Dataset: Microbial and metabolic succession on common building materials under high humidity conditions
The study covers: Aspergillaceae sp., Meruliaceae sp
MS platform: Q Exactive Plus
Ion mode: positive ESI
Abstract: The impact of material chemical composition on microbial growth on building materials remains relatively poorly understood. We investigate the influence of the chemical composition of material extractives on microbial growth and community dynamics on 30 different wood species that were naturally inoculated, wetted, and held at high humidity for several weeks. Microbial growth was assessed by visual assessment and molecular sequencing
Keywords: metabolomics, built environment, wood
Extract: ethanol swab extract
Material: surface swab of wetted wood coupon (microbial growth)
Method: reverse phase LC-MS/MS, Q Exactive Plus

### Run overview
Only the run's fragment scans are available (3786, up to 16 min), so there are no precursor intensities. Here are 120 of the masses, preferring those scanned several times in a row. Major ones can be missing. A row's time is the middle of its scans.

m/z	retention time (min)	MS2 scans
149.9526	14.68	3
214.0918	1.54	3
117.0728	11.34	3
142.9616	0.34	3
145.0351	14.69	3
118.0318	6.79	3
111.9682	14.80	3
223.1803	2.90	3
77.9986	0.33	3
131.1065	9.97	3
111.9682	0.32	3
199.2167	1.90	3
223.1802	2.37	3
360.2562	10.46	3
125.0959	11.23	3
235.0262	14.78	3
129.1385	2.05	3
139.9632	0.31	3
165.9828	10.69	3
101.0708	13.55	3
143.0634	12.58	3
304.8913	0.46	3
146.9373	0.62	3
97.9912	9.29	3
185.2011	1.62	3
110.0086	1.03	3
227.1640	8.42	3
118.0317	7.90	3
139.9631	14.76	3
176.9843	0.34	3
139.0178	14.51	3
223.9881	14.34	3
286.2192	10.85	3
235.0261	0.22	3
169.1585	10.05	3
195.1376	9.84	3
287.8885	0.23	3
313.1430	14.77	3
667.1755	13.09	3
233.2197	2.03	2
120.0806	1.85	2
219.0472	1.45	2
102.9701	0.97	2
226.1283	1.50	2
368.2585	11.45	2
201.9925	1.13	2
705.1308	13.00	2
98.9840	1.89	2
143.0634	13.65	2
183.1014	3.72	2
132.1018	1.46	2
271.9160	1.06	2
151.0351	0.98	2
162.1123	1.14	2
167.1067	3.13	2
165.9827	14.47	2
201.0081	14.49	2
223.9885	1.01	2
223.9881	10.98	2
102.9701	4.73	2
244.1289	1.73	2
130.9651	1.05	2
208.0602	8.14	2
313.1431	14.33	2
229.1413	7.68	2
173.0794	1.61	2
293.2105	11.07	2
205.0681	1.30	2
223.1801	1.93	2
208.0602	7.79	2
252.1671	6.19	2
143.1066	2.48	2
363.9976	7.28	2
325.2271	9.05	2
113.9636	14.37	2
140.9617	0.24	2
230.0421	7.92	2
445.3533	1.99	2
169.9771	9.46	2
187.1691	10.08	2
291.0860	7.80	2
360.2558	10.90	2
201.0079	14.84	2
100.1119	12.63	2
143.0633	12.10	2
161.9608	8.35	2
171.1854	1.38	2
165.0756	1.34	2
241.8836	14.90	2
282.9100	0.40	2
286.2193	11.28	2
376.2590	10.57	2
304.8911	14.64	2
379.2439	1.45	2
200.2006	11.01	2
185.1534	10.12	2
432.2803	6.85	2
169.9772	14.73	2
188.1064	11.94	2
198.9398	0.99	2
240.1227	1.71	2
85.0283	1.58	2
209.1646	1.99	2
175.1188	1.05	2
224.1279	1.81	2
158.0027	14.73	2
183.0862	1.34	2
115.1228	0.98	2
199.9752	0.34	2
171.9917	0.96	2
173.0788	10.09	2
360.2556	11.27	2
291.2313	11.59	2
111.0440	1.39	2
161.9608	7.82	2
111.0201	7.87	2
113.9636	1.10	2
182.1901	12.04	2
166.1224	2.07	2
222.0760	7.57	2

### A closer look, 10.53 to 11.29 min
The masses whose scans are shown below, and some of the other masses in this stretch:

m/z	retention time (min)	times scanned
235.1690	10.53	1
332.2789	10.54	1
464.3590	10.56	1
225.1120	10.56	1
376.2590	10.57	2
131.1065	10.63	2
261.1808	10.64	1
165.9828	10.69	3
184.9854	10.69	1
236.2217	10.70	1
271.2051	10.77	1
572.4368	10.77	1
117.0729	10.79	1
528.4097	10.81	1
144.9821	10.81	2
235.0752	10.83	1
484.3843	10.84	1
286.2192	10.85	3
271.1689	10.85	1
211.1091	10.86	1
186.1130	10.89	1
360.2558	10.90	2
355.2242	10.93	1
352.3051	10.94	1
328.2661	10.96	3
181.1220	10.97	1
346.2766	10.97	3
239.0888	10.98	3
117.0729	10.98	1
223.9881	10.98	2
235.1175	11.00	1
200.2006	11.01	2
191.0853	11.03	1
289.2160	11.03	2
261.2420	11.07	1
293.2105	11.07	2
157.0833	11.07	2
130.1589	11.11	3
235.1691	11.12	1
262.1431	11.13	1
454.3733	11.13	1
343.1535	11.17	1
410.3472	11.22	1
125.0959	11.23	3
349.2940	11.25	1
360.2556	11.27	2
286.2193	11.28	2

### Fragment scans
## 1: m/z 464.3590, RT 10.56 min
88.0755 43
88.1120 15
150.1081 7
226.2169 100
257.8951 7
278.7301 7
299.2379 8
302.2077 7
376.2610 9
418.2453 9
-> By mass alone: 88.1120 C5H14N+, 88.0755 C4H10NO+. Candidate ion formulas, none certain: C24H50NO7+ 0.12. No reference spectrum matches.

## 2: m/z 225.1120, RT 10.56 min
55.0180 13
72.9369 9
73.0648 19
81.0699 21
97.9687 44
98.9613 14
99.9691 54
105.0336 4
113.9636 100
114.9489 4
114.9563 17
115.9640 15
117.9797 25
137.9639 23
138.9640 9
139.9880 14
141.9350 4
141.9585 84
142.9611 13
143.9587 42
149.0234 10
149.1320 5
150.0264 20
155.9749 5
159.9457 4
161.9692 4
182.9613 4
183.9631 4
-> Tentative composition C12H17O4+. This spectrum alone may not be enough to confirm it. Much of the strong signal is not assigned to this ion.

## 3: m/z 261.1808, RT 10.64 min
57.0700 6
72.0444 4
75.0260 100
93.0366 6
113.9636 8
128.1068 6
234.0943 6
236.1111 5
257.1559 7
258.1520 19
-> By mass alone: 128.1068 C7H14NO+, 57.0700 C4H9+. No formula scored well. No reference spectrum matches.

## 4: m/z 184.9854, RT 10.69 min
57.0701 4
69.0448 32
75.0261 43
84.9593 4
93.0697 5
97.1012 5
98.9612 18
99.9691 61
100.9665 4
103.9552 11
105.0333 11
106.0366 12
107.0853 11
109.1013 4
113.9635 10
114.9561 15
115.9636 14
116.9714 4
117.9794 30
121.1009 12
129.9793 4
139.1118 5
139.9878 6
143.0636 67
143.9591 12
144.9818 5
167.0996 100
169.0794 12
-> No formula scored well. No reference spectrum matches.

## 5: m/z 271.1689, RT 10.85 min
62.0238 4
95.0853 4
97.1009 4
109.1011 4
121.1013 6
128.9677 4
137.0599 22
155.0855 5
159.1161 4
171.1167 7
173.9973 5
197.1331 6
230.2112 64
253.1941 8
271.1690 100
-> By mass alone: 171.1167 C13H15+, 159.1161 C12H15+, 155.0855 C12H11+, 137.0599 C8H9O2+, 121.1013 C9H13+, 109.1011 C8H13+, 97.1009 C7H13+, 95.0853 C7H11+. No formula scored well. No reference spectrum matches.

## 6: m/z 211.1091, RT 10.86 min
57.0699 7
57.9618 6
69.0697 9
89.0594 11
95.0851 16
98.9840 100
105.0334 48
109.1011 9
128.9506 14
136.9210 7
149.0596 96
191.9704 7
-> Likely formula C8H19O4P ([M+H]+, ion C8H20O4P+).

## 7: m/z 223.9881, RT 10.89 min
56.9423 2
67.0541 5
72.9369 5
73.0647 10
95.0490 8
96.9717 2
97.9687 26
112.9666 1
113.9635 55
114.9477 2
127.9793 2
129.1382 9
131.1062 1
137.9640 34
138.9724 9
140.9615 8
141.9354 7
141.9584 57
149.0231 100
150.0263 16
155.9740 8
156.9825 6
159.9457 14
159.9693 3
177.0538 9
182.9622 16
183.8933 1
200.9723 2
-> Likely inorganic or metal-containing ion.

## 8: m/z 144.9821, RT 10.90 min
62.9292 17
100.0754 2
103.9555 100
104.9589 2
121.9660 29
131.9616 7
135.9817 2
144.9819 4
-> Likely inorganic or metal-containing ion.

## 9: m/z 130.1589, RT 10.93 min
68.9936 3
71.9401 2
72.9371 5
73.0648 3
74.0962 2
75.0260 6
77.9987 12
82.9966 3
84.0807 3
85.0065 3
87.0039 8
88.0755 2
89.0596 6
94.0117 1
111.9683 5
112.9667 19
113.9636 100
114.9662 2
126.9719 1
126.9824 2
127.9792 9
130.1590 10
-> Tentative composition C8H20N+. May be an in-source fragment. Much of the strong signal is not assigned to this ion.

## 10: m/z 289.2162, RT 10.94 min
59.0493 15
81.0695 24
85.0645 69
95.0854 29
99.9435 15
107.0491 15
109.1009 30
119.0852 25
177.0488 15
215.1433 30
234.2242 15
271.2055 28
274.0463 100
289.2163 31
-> Tentative composition C19H29O2+.
Possible structures (probability): 11% CC12CCC3C(CCC4CCCCC43C)C1C1OC1C2=O as [M+H]+; 10% Oxandrolone, CC12COC(=O)CC1CCC1C2CCC2(C)C1CCC2(C)O as [M+H-H2O]+; 5% CC12CCC3C(CCC4C=C(O)CCC43C)C1CCC2=O as [M+H]+; 74% none of these
Fragment ions: 59.0493 C3H7O+; 81.0695 C6H9+; 85.0645 C5H9O+; 95.0854 C7H11+; 107.0491 C7H7O+; 109.1009 C8H13+; 119.0852 C9H11+; 215.1433 C15H19O+ loss of C4H10O; 271.2055 C19H27O+ loss of H2O; 289.2163 C19H29O2+ precursor

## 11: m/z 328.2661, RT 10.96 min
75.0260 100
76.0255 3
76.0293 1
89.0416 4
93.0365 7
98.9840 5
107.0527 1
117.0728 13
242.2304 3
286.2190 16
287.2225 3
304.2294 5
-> Losses from the precursor: C3H6 to 286.2190. Candidate ion formulas, none certain: C19H38NOS+ 0.31. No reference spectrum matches.

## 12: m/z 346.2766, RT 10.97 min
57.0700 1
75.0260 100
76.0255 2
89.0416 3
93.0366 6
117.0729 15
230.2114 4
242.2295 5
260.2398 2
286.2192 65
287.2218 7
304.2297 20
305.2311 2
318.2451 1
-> Losses from the precursor: C3H6 to 304.2297. Candidate ion formulas, none certain: C19H40NO2S+ 0.76. If right, neutral C19H39NO2S, [M+H]+. Under C19H40NO2S+: fragment formulas: 304.2297 C16H34NO2S+, 286.2192 C16H32NOS+, 117.0729 C6H13S+, 93.0366 C3H9OS+, 75.0260 C3H7S+. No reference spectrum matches.

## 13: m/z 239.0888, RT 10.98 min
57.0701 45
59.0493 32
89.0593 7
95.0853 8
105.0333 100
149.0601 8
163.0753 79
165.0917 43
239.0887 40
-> Tentatively Lactone G (AA-DEG), O=C1CCCCC(=O)OCCOCCO1 (C10H16O5, [M+Na]+). Another ion of the same compound would help confirm this.
Fragment ions: 57.0701 C4H9+; 59.0493 C3H7O+; 89.0593 C4H9O2+; 95.0853 C7H11+; 105.0333 C7H5O+; 149.0601 C9H9O2+; 163.0753 C10H11O2+; 165.0917 C10H13O2+; 239.0887 C10H16NaO5+ precursor

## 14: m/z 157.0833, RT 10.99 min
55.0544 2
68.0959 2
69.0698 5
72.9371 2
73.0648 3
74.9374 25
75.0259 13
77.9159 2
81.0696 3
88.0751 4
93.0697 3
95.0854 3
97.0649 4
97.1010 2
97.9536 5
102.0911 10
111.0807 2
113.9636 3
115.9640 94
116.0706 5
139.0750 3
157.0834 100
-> No formula scored well. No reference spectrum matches.

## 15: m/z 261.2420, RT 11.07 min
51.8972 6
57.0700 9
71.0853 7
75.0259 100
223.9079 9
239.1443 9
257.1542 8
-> By mass alone: 71.0853 C5H11+, 57.0700 C4H9+. No formula scored well. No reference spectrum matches.

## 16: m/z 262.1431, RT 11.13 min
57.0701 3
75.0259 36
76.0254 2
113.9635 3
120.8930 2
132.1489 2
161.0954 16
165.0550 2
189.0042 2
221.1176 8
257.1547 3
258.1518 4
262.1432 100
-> By mass alone: 132.1489 C6H18N3+, 57.0701 C4H9+. No formula scored well. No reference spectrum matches.

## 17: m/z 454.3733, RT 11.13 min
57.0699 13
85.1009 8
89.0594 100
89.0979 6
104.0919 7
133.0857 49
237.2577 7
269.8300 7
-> Tentatively CCCCCCCCCCCOCCOCCOCCOCCOCCOCCO or a related isomer (C23H48O7, [M+NH4]+).
Fragment ions: 57.0699 C4H9+; 85.1009 C6H13+; 89.0594 C4H9O2+; 133.0857 C6H13O3+; 237.2577 C17H33+

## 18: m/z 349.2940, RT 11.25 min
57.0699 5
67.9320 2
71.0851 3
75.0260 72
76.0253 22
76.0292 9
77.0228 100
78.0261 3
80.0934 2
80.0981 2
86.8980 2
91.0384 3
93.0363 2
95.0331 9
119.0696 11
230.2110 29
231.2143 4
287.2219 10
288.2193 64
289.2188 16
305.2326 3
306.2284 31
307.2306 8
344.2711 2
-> By mass alone: 119.0696 C5H11O3+, 77.0228 C2H5O3+. No formula scored well. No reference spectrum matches.

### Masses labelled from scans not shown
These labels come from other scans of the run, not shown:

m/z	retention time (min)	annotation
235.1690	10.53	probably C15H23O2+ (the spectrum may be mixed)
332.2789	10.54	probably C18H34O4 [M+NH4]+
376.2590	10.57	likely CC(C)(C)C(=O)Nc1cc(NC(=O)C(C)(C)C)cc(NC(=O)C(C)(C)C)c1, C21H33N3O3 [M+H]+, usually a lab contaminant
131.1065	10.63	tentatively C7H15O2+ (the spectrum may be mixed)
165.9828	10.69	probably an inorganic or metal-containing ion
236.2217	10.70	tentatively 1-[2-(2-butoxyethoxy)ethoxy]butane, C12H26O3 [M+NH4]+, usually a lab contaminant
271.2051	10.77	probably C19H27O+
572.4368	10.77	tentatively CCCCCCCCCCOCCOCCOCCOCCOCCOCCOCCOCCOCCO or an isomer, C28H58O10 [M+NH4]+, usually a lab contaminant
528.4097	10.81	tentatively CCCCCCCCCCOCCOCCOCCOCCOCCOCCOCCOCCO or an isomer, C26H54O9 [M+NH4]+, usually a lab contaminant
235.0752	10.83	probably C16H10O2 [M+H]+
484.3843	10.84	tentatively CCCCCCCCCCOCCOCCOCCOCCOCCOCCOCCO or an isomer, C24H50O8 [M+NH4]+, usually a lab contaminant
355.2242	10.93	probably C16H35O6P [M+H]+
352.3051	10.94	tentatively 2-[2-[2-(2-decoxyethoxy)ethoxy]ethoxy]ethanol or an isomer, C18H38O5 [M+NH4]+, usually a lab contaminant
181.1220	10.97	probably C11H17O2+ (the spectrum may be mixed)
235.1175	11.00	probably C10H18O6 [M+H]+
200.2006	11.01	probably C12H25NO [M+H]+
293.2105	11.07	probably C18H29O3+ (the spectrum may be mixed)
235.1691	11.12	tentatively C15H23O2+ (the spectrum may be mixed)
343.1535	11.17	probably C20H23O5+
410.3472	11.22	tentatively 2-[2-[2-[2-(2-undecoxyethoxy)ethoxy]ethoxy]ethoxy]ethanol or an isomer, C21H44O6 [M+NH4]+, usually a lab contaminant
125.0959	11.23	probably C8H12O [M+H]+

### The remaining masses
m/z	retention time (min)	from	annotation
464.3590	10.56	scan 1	unknown
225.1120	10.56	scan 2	tentatively C12H17O4+ (the spectrum may be mixed)
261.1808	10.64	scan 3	unknown
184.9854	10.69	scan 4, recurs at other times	unknown (perhaps background, or a peak's tail)
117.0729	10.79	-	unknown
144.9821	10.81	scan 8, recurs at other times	probably an inorganic or metal-containing ion (perhaps background, or a peak's tail)
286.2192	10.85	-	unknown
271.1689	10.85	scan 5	unknown
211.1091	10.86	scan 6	probably C8H19O4P [M+H]+
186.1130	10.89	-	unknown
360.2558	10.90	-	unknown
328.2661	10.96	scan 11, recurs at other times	unknown (perhaps background, or a peak's tail)
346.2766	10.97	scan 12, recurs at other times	unknown (perhaps background, or a peak's tail)
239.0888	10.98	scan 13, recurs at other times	tentatively Lactone G (AA-DEG), C10H16O5 [M+Na]+, usually a lab contaminant (perhaps background, or a peak's tail)
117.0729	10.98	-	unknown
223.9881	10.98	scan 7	probably an inorganic or metal-containing ion
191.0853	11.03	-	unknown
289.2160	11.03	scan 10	tentatively C19H29O2+
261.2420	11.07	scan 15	unknown
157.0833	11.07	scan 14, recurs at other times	unknown (perhaps background, or a peak's tail)
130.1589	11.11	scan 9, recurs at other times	tentatively C8H20N+ (the spectrum may be mixed) (perhaps background, or a peak's tail)
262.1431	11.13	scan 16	unknown
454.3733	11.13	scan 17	tentatively CCCCCCCCCCCOCCOCCOCCOCCOCCOCCO or an isomer, C23H48O7 [M+NH4]+, usually a lab contaminant
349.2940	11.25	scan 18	unknown
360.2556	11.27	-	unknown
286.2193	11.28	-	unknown